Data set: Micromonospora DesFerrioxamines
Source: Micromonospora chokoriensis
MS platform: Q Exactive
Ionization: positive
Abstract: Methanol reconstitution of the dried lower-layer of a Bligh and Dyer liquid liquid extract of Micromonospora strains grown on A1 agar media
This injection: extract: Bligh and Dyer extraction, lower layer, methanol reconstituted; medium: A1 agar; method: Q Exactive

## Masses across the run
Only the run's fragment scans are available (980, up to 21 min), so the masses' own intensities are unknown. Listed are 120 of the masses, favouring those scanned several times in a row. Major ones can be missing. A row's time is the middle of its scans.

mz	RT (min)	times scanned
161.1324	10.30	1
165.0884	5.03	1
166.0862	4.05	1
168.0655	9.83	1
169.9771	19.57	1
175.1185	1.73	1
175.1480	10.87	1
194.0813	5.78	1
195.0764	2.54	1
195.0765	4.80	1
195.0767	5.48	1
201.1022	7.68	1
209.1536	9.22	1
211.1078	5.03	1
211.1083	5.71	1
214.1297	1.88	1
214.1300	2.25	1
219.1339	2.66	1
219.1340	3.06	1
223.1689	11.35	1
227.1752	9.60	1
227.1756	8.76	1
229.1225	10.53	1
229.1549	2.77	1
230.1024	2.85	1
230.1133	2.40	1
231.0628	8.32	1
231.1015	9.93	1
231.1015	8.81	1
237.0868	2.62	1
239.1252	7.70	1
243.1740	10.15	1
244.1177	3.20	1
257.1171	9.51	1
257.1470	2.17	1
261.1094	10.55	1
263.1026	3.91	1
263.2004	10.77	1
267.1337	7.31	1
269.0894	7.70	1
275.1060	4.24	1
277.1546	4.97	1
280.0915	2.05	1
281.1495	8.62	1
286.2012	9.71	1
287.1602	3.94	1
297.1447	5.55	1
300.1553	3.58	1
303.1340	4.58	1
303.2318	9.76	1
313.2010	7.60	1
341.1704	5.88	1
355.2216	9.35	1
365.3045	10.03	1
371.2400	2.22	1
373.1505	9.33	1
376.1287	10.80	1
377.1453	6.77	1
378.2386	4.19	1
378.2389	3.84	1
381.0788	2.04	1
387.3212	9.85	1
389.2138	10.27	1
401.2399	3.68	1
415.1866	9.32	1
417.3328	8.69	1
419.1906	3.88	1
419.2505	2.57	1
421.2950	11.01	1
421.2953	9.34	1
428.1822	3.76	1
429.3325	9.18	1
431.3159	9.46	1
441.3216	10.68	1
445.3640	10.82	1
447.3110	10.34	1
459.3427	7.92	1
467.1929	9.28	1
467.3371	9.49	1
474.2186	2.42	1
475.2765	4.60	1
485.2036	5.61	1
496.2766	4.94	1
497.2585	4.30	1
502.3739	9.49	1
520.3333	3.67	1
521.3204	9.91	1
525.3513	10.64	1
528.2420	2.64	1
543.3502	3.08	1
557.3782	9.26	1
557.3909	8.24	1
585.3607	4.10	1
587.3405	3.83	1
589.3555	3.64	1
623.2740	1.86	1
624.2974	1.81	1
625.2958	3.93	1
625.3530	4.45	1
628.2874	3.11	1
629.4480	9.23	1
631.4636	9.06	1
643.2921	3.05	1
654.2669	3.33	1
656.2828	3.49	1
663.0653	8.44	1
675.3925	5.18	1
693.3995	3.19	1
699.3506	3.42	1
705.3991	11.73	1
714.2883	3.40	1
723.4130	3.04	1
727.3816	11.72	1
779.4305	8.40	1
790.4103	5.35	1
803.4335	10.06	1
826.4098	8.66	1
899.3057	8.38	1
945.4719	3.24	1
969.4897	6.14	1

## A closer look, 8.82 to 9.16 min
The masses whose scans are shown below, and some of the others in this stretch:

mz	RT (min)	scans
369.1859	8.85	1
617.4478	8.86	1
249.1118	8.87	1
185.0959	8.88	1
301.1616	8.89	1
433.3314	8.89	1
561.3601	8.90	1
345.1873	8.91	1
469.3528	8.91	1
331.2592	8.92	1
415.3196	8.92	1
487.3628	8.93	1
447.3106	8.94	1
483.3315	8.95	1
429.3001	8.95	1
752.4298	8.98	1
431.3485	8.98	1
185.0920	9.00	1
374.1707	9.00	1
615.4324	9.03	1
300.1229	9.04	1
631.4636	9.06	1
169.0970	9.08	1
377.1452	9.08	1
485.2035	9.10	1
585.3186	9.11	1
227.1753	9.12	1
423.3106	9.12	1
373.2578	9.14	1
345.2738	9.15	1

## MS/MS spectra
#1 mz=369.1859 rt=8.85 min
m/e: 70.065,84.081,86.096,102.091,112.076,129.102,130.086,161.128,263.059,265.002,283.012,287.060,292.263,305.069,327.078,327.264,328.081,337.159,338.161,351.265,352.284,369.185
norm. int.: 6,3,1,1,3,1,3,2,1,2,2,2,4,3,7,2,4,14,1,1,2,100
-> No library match. No formula scored well. Neutral losses: CH4O to 337.159. By mass alone: 161.128 C7H17N2O2+, 130.086 C6H12NO2+, 129.102 C6H13N2O+, 112.076 C6H10NO+, 102.091 C5H12NO+, 86.096 C5H12N+, 84.081 C5H10N+, 70.065 C4H8N+.

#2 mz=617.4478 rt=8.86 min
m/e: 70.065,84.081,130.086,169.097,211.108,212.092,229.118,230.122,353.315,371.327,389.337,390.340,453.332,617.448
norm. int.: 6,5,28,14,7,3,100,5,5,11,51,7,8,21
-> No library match. No formula scored well. By mass alone: 169.097 C8H13N2O2+, 130.086 C6H12NO2+, 70.065 C4H8N+.

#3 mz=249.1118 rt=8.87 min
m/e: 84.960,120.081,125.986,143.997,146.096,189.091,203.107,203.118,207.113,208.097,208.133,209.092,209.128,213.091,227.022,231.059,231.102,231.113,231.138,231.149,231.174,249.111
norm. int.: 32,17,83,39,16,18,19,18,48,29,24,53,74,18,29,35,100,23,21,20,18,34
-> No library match. No formula scored well. Neutral losses: H2O to 231.102, 2 H2O to 213.091, CH2O2 to 203.107, C2H4O2 to 189.091. By mass alone: 146.096 C10H12N+, 120.081 C8H10N+.

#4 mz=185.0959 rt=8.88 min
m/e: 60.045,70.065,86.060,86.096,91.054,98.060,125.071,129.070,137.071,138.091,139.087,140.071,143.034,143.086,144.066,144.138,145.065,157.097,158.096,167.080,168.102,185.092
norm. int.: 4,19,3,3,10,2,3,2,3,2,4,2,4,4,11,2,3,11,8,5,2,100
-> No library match. No formula scored well. Neutral losses: C2H2O to 143.086. By mass alone: 143.086 C11H11+, 129.070 C10H9+, 91.054 C7H7+.

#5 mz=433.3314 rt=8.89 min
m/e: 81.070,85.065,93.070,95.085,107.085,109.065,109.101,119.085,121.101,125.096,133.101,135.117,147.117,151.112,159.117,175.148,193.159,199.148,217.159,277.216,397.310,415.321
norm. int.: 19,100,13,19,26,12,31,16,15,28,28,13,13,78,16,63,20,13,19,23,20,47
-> Composition C27H45O4+; not identified further. Confidence 0.99.
Peaks: 415.321 = C27H43O3+; 397.310 = C27H41O2+; 277.216 = C18H29O2+; 217.159 = C15H21O+; 199.148 = C15H19+; 193.159 = C13H21O+; 175.148 = C13H19+; 159.117 = C12H15+; 151.112 = C10H15O+; 147.117 = C11H15+; 135.117 = C10H15+; 133.101 = C10H13+; 125.096 = C8H13O+; 121.101 = C9H13+; 119.085 = C9H11+; 109.101 = C8H13+; 109.065 = C7H9O+; 107.085 = C8H11+; 95.085 = C7H11+; 93.070 = C7H9+; 85.065 = C5H9O+; 81.070 = C6H9+

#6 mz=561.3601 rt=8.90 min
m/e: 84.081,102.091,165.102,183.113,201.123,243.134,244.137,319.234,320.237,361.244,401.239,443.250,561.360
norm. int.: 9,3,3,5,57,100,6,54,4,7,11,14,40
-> deferoxamine, C25H48N6O8, [M+H]+, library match (level 2). SMILES CC(=O)N(O)CCCCCNC(=O)CCC(=O)N(O)CCCCCNC(=O)CCC(=O)N(O)CCCCCN No standard was run, so an isomer is possible.
Peaks: 561.360 = precursor; 443.250 = C20H35N4O7+; 401.239 = C18H33N4O6+; 361.244 = C16H33N4O5+; 319.234 = C14H31N4O4+ (piece *N(O)CCCCCNC(=O)CCC(=O)N(O)CCCCCN); 243.134 = C11H19N2O4+ (piece *C(=O)CCC(=O)NCCCCCN(O)C(C)=O); 201.123 = C9H17N2O3+; 183.113 = C9H15N2O2+; 165.102 = C9H13N2O+; 102.091 = C5H12NO+; 84.081 = C5H10N+

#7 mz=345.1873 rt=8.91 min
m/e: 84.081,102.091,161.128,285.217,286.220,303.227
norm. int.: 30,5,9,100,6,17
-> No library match. No formula scored well. By mass alone: 161.128 C7H17N2O2+, 102.091 C5H12NO+, 84.081 C5H10N+.

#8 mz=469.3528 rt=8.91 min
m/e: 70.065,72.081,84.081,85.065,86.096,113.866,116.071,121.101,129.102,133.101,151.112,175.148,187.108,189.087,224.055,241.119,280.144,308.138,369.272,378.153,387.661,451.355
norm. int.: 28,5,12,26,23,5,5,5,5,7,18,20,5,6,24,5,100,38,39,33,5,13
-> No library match. No formula scored well. By mass alone: 151.112 C10H15O+, 133.101 C10H13+, 129.102 C6H13N2O+, 121.101 C9H13+, 116.071 C5H10NO2+, 86.096 C5H12N+, 85.065 C5H9O+, 84.081 C5H10N+, 70.065 C4H8N+.

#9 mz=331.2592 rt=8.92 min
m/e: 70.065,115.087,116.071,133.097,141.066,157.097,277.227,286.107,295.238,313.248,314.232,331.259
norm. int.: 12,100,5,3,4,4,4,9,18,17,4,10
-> [M+H]+ of C17H34N2O4; a weak lead is 3-hydroxylauroyl ornithine, CCCCCCCCCC(O)CC(=O)NC(CCCN)C(=O)O or something close to it. Confidence 0.58. Class: Carboxylic acids and derivatives.
Peaks: 331.259 = precursor; 313.248 = C17H33N2O3+; 295.238 = C17H31N2O2+; 277.227 = C17H29N2O+; 116.071 = C5H10NO2+; 115.087 = C5H11N2O+; 70.065 = C4H8N+

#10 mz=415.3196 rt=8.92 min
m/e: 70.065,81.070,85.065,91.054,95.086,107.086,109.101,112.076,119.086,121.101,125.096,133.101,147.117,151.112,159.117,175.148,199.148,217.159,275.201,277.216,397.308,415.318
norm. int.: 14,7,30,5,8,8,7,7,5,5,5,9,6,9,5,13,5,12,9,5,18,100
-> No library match. No formula scored well. By mass alone: 159.117 C12H15+, 151.112 C10H15O+, 147.117 C11H15+, 133.101 C10H13+, 125.096 C8H13O+, 121.101 C9H13+, 119.086 C9H11+, 112.076 C6H10NO+, 109.101 C8H13+, 107.086 C8H11+, 95.086 C7H11+, 91.054 C7H7+, 85.065 C5H9O+, 81.070 C6H9+, 70.065 C4H8N+.

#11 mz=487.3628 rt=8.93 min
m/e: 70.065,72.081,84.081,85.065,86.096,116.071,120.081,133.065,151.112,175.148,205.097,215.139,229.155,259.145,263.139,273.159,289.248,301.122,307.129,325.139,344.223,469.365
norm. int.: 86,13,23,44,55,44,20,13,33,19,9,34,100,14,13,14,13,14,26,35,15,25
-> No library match. No formula scored well. By mass alone: 151.112 C10H15O+, 120.081 C8H10N+, 116.071 C5H10NO2+, 86.096 C5H12N+, 85.065 C5H9O+, 84.081 C5H10N+, 72.081 C4H10N+, 70.065 C4H8N+.

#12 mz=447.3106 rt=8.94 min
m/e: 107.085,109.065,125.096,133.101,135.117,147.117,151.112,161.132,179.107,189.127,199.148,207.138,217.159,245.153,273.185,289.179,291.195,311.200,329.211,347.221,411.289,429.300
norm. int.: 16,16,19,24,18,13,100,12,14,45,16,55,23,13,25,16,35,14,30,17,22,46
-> Ion formula probably C27H43O5+. Confidence 0.88.
Peaks: 429.300 = C27H41O4+; 411.289 = C27H39O3+; 347.221 = C21H31O4+; 329.211 = C21H29O3+; 291.195 = C18H27O3+; 289.179 = C18H25O3+; 273.185 = C18H25O2+; 245.153 = C16H21O2+; 217.159 = C15H21O+; 207.138 = C13H19O2+; 199.148 = C15H19+; 189.127 = C13H17O+; 179.107 = C11H15O2+; 161.132 = C12H17+; 151.112 = C10H15O+; 147.117 = C11H15+; 135.117 = C10H15+; 133.101 = C10H13+; 125.096 = C8H13O+; 109.065 = C7H9O+; 107.085 = C8H11+

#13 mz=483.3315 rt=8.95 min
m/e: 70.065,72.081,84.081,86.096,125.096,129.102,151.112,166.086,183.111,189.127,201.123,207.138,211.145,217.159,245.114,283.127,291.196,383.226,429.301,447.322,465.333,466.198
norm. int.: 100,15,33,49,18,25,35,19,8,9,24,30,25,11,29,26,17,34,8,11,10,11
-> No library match. No formula scored well. By mass alone: 166.086 C9H12NO2+, 151.112 C10H15O+, 129.102 C6H13N2O+, 125.096 C8H13O+, 86.096 C5H12N+, 84.081 C5H10N+, 72.081 C4H10N+, 70.065 C4H8N+.

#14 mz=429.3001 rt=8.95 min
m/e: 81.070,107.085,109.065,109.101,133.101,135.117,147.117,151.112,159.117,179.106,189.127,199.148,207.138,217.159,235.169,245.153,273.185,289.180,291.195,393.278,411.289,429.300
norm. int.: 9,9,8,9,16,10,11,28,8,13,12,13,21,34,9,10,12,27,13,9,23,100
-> Composition C27H41O4+; not identified further. Confidence 0.98.
Peaks: 429.300 = precursor; 411.289 = C27H39O3+; 393.278 = C27H37O2+; 291.195 = C18H27O3+; 289.180 = C18H25O3+; 273.185 = C18H25O2+; 245.153 = C16H21O2+; 235.169 = C15H23O2+; 217.159 = C15H21O+; 207.138 = C13H19O2+; 199.148 = C15H19+; 189.127 = C13H17O+; 179.106 = C11H15O2+; 159.117 = C12H15+; 151.112 = C10H15O+; 147.117 = C11H15+; 135.117 = C10H15+; 133.101 = C10H13+; 109.101 = C8H13+; 109.065 = C7H9O+; 107.085 = C8H11+; 81.070 = C6H9+

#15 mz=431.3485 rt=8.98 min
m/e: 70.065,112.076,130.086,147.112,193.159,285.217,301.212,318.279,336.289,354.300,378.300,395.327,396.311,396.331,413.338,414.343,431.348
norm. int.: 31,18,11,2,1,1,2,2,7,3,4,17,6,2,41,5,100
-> Ion formula probably C23H47N2O5+. Confidence 0.82.
Peaks: 431.348 = precursor; 413.338 = C23H45N2O4+; 396.311 = C23H42NO4+; 395.327 = C23H43N2O3+; 378.300 = C23H40NO3+; 354.300 = C21H40NO3+; 336.289 = C21H38NO2+; 318.279 = C21H36NO+; 301.212 = C15H29N2O4+; 147.112 = C6H15N2O2+; 130.086 = C6H12NO2+; 112.076 = C6H10NO+; 70.065 = C4H8N+

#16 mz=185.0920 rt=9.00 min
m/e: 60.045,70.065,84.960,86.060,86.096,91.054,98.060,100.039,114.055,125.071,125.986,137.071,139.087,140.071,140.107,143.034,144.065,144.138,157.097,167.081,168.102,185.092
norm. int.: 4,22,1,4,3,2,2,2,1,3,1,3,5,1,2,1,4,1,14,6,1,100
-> Likely formula C8H12N2O3 ([M+H]+, ion C8H13N2O3+). Confidence 0.84.
Peaks: 185.092 = precursor; 167.081 = C8H11N2O2+; 157.097 = C7H13N2O2+; 144.065 = C6H10NO3+; 140.071 = C7H10NO2+; 139.087 = C7H11N2O+; 137.071 = C7H9N2O+; 125.071 = C6H9N2O+; 114.055 = C5H8NO2+; 100.039 = C4H6NO2+; 98.060 = C5H8NO+; 91.054 = C7H7+; 86.096 = C5H12N+; 86.060 = C4H8NO+; 70.065 = C4H8N+; 60.045 = C2H6NO+
Possible structures for C8H12N2O3 [M+H]+ (probability): O=C1NC(CO)C(=O)N2CCCC12: 13%; O=C1C(CO)NC(=O)N2CCCC12: 3%; other: 84%

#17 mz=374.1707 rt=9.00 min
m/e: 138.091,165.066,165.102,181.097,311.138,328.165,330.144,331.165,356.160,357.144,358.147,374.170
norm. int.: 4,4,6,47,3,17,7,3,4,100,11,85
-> Composition C19H24N3O5+; not identified further. Confidence 0.98.
Peaks: 374.170 = precursor; 357.144 = C19H21N2O5+; 356.160 = C19H22N3O4+; 330.144 = C17H20N3O4+; 328.165 = C18H22N3O3+; 181.097 = C9H13N2O2+; 165.102 = C9H13N2O+; 165.066 = C8H9N2O2+

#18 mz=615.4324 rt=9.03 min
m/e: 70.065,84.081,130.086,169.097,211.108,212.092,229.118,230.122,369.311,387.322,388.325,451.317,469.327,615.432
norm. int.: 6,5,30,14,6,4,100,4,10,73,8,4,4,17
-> Ion formula probably C31H59N4O8+. Confidence 0.59.
Peaks: 615.432 = precursor; 451.317 = C25H43N2O5+; 387.322 = C21H43N2O4+; 369.311 = C21H41N2O3+; 229.118 = C10H17N2O4+; 211.108 = C10H15N2O3+; 169.097 = C8H13N2O2+; 130.086 = C6H12NO2+; 84.081 = C5H10N+; 70.065 = C4H8N+

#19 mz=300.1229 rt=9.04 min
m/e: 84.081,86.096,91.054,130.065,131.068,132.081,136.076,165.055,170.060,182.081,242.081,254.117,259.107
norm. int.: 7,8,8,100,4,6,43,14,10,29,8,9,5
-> Tentatively 3-(4-hydroxyphenyl)-2-[(2-phenylacetyl)amino]propanoic acid, O=C(Cc1ccccc1)NC(Cc1ccc(O)cc1)C(=O)O (C17H17NO4, [M+H]+). Confidence 0.52.
Peaks: 254.117 = C16H16NO2+; 242.081 = C14H12NO3+; 182.081 = C9H12NO3+; 170.060 = C11H8NO+; 165.055 = C9H9O3+; 136.076 = C8H10NO+; 132.081 = C9H10N+; 130.065 = C9H8N+; 91.054 = C7H7+; 86.096 = C5H12N+; 84.081 = C5H10N+
Possible structures for C17H17NO4 [M+H]+ (probability): 3-(4-hydroxyphenyl)-2-[(2-phenylacetyl)amino]propanoic acid, O=C(Cc1ccccc1)NC(Cc1ccc(O)cc1)C(=O)O: 52%; other: 48%

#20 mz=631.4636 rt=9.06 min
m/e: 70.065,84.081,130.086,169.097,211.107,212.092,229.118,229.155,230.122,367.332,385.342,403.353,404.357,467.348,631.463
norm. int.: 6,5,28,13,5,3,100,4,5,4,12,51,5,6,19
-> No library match. Formula candidates: C32H63N4O8+ 0.69. Assuming C32H63N4O8+: assigned product ions: 467.348 C26H47N2O5+, 403.353 C22H47N2O4+, 385.342 C22H45N2O3+, 367.332 C22H43N2O2+, 229.118 C10H17N2O4+, 211.107 C10H15N2O3+, 169.097 C8H13N2O2+, 130.086 C6H12NO2+, 84.081 C5H10N+, 70.065 C4H8N+.

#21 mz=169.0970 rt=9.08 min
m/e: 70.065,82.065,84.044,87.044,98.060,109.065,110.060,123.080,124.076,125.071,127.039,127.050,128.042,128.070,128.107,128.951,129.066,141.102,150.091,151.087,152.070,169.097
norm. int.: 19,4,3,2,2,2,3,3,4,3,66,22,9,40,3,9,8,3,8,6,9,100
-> Composition C8H13N2O2+; not identified further. Confidence 1.00. Class: Carboxylic acids and derivatives.
Peaks: 169.097 = precursor; 152.070 = C8H10NO2+; 151.087 = C8H11N2O+; 141.102 = C7H13N2O+; 129.066 = C5H9N2O2+; 128.070 = C6H10NO2+; 127.050 = C5H7N2O2+; 125.071 = C6H9N2O+; 124.076 = C7H10NO+; 110.060 = C6H8NO+; 84.044 = C4H6NO+; 82.065 = C5H8N+; 70.065 = C4H8N+

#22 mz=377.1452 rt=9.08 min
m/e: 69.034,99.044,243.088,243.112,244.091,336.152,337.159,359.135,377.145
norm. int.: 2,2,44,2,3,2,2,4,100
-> C17H20N4O6, [M+H]+: Riboflavin or an isomer (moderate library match). Cc1cc2nc3c(=O)[nH]c(=O)nc-3n(CC(O)C(O)C(O)CO)c2cc1C. Class: Pteridines and derivatives.
Peaks: 377.145 = precursor; 359.135 = C17H19N4O5+; 243.088 = C12H11N4O2+; 99.044 = C5H7O2+; 69.034 = C4H5O+

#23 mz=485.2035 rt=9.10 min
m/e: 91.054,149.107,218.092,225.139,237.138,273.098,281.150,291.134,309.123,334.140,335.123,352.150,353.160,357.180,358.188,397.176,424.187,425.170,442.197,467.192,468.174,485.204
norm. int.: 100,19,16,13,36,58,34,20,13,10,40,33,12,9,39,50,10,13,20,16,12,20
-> Likely formula C24H28N4O7 ([M+H]+, ion C24H29N4O7+). Confidence 0.90.
Peaks: 485.204 = precursor; 467.192 = C24H27N4O6+; 442.197 = C23H28N3O6+; 425.170 = C23H25N2O6+; 424.187 = C23H26N3O5+; 397.176 = C22H25N2O5+; 358.188 = C20H26N2O4+•; 357.180 = C20H25N2O4+; 353.160 = C19H21N4O3+; 352.150 = C16H22N3O6+; 335.123 = C16H19N2O6+; 334.140 = C16H20N3O5+; 309.123 = C18H17N2O3+; 291.134 = C15H19N2O4+; 281.150 = C14H21N2O4+; 273.098 = C13H13N4O3+; 237.138 = C16H17N2+; 225.139 = C15H17N2+; 218.092 = C11H12N3O2+; 149.107 = C9H13N2+; 91.054 = C7H7+

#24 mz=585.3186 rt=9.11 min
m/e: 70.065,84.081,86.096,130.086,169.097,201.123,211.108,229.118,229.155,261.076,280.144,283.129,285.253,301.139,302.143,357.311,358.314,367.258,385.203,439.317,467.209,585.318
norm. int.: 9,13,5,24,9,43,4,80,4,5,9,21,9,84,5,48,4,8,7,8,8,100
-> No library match. No formula scored well. By mass alone: 169.097 C8H13N2O2+, 130.086 C6H12NO2+, 86.096 C5H12N+, 84.081 C5H10N+, 70.065 C4H8N+.

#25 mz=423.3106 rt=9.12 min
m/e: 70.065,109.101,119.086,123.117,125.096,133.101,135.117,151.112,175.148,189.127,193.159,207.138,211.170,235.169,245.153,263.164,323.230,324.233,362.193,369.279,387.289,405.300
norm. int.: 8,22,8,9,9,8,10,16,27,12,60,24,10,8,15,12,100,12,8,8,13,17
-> Composition C25H43O5+; not identified further. Confidence 0.98.
Peaks: 405.300 = C25H41O4+; 387.289 = C25H39O3+; 369.279 = C25H37O2+; 263.164 = C16H23O3+; 235.169 = C15H23O2+; 211.170 = C13H23O2+; 207.138 = C13H19O2+; 193.159 = C13H21O+; 189.127 = C13H17O+; 175.148 = C13H19+; 151.112 = C10H15O+; 135.117 = C10H15+; 133.101 = C10H13+; 125.096 = C8H13O+; 123.117 = C9H15+; 119.086 = C9H11+; 109.101 = C8H13+

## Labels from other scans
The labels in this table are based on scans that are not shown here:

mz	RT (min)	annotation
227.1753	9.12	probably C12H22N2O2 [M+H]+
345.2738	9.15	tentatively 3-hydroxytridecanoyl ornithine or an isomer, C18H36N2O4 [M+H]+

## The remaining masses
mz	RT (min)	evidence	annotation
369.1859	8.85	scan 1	unassigned
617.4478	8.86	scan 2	unassigned
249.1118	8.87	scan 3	unassigned
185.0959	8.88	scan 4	unassigned
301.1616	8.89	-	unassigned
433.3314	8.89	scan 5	C27H45O4+
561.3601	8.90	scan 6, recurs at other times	putatively deferoxamine, C25H48N6O8 [M+H]+ (perhaps background, or a peak's tail)
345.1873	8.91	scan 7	unassigned
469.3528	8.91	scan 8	unassigned
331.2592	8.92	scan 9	tentatively 3-hydroxylauroyl ornithine or an isomer, C17H34N2O4 [M+H]+
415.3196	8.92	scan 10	unassigned
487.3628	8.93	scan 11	unassigned
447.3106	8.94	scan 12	tentatively C27H43O5+
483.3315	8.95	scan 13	unassigned
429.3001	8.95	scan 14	C27H41O4+
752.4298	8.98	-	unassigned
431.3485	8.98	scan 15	tentatively C23H47N2O5+
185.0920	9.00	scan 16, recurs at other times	probably C8H12N2O3 [M+H]+ (perhaps background, or a peak's tail)
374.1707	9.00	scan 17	C19H24N3O5+
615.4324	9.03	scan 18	tentatively C31H59N4O8+
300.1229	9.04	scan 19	tentatively 3-(4-hydroxyphenyl)-2-[(2-phenylacetyl)amino]propanoic acid, C17H17NO4 [M+H]+
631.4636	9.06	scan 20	unassigned
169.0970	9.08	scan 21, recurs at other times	C8H13N2O2+ (perhaps background, or a peak's tail)
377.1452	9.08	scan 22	tentatively Riboflavin or an isomer, C17H20N4O6 [M+H]+
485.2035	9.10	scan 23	probably C24H28N4O7 [M+H]+
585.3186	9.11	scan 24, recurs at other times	unassigned (perhaps background, or a peak's tail)
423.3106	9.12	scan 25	C25H43O5+
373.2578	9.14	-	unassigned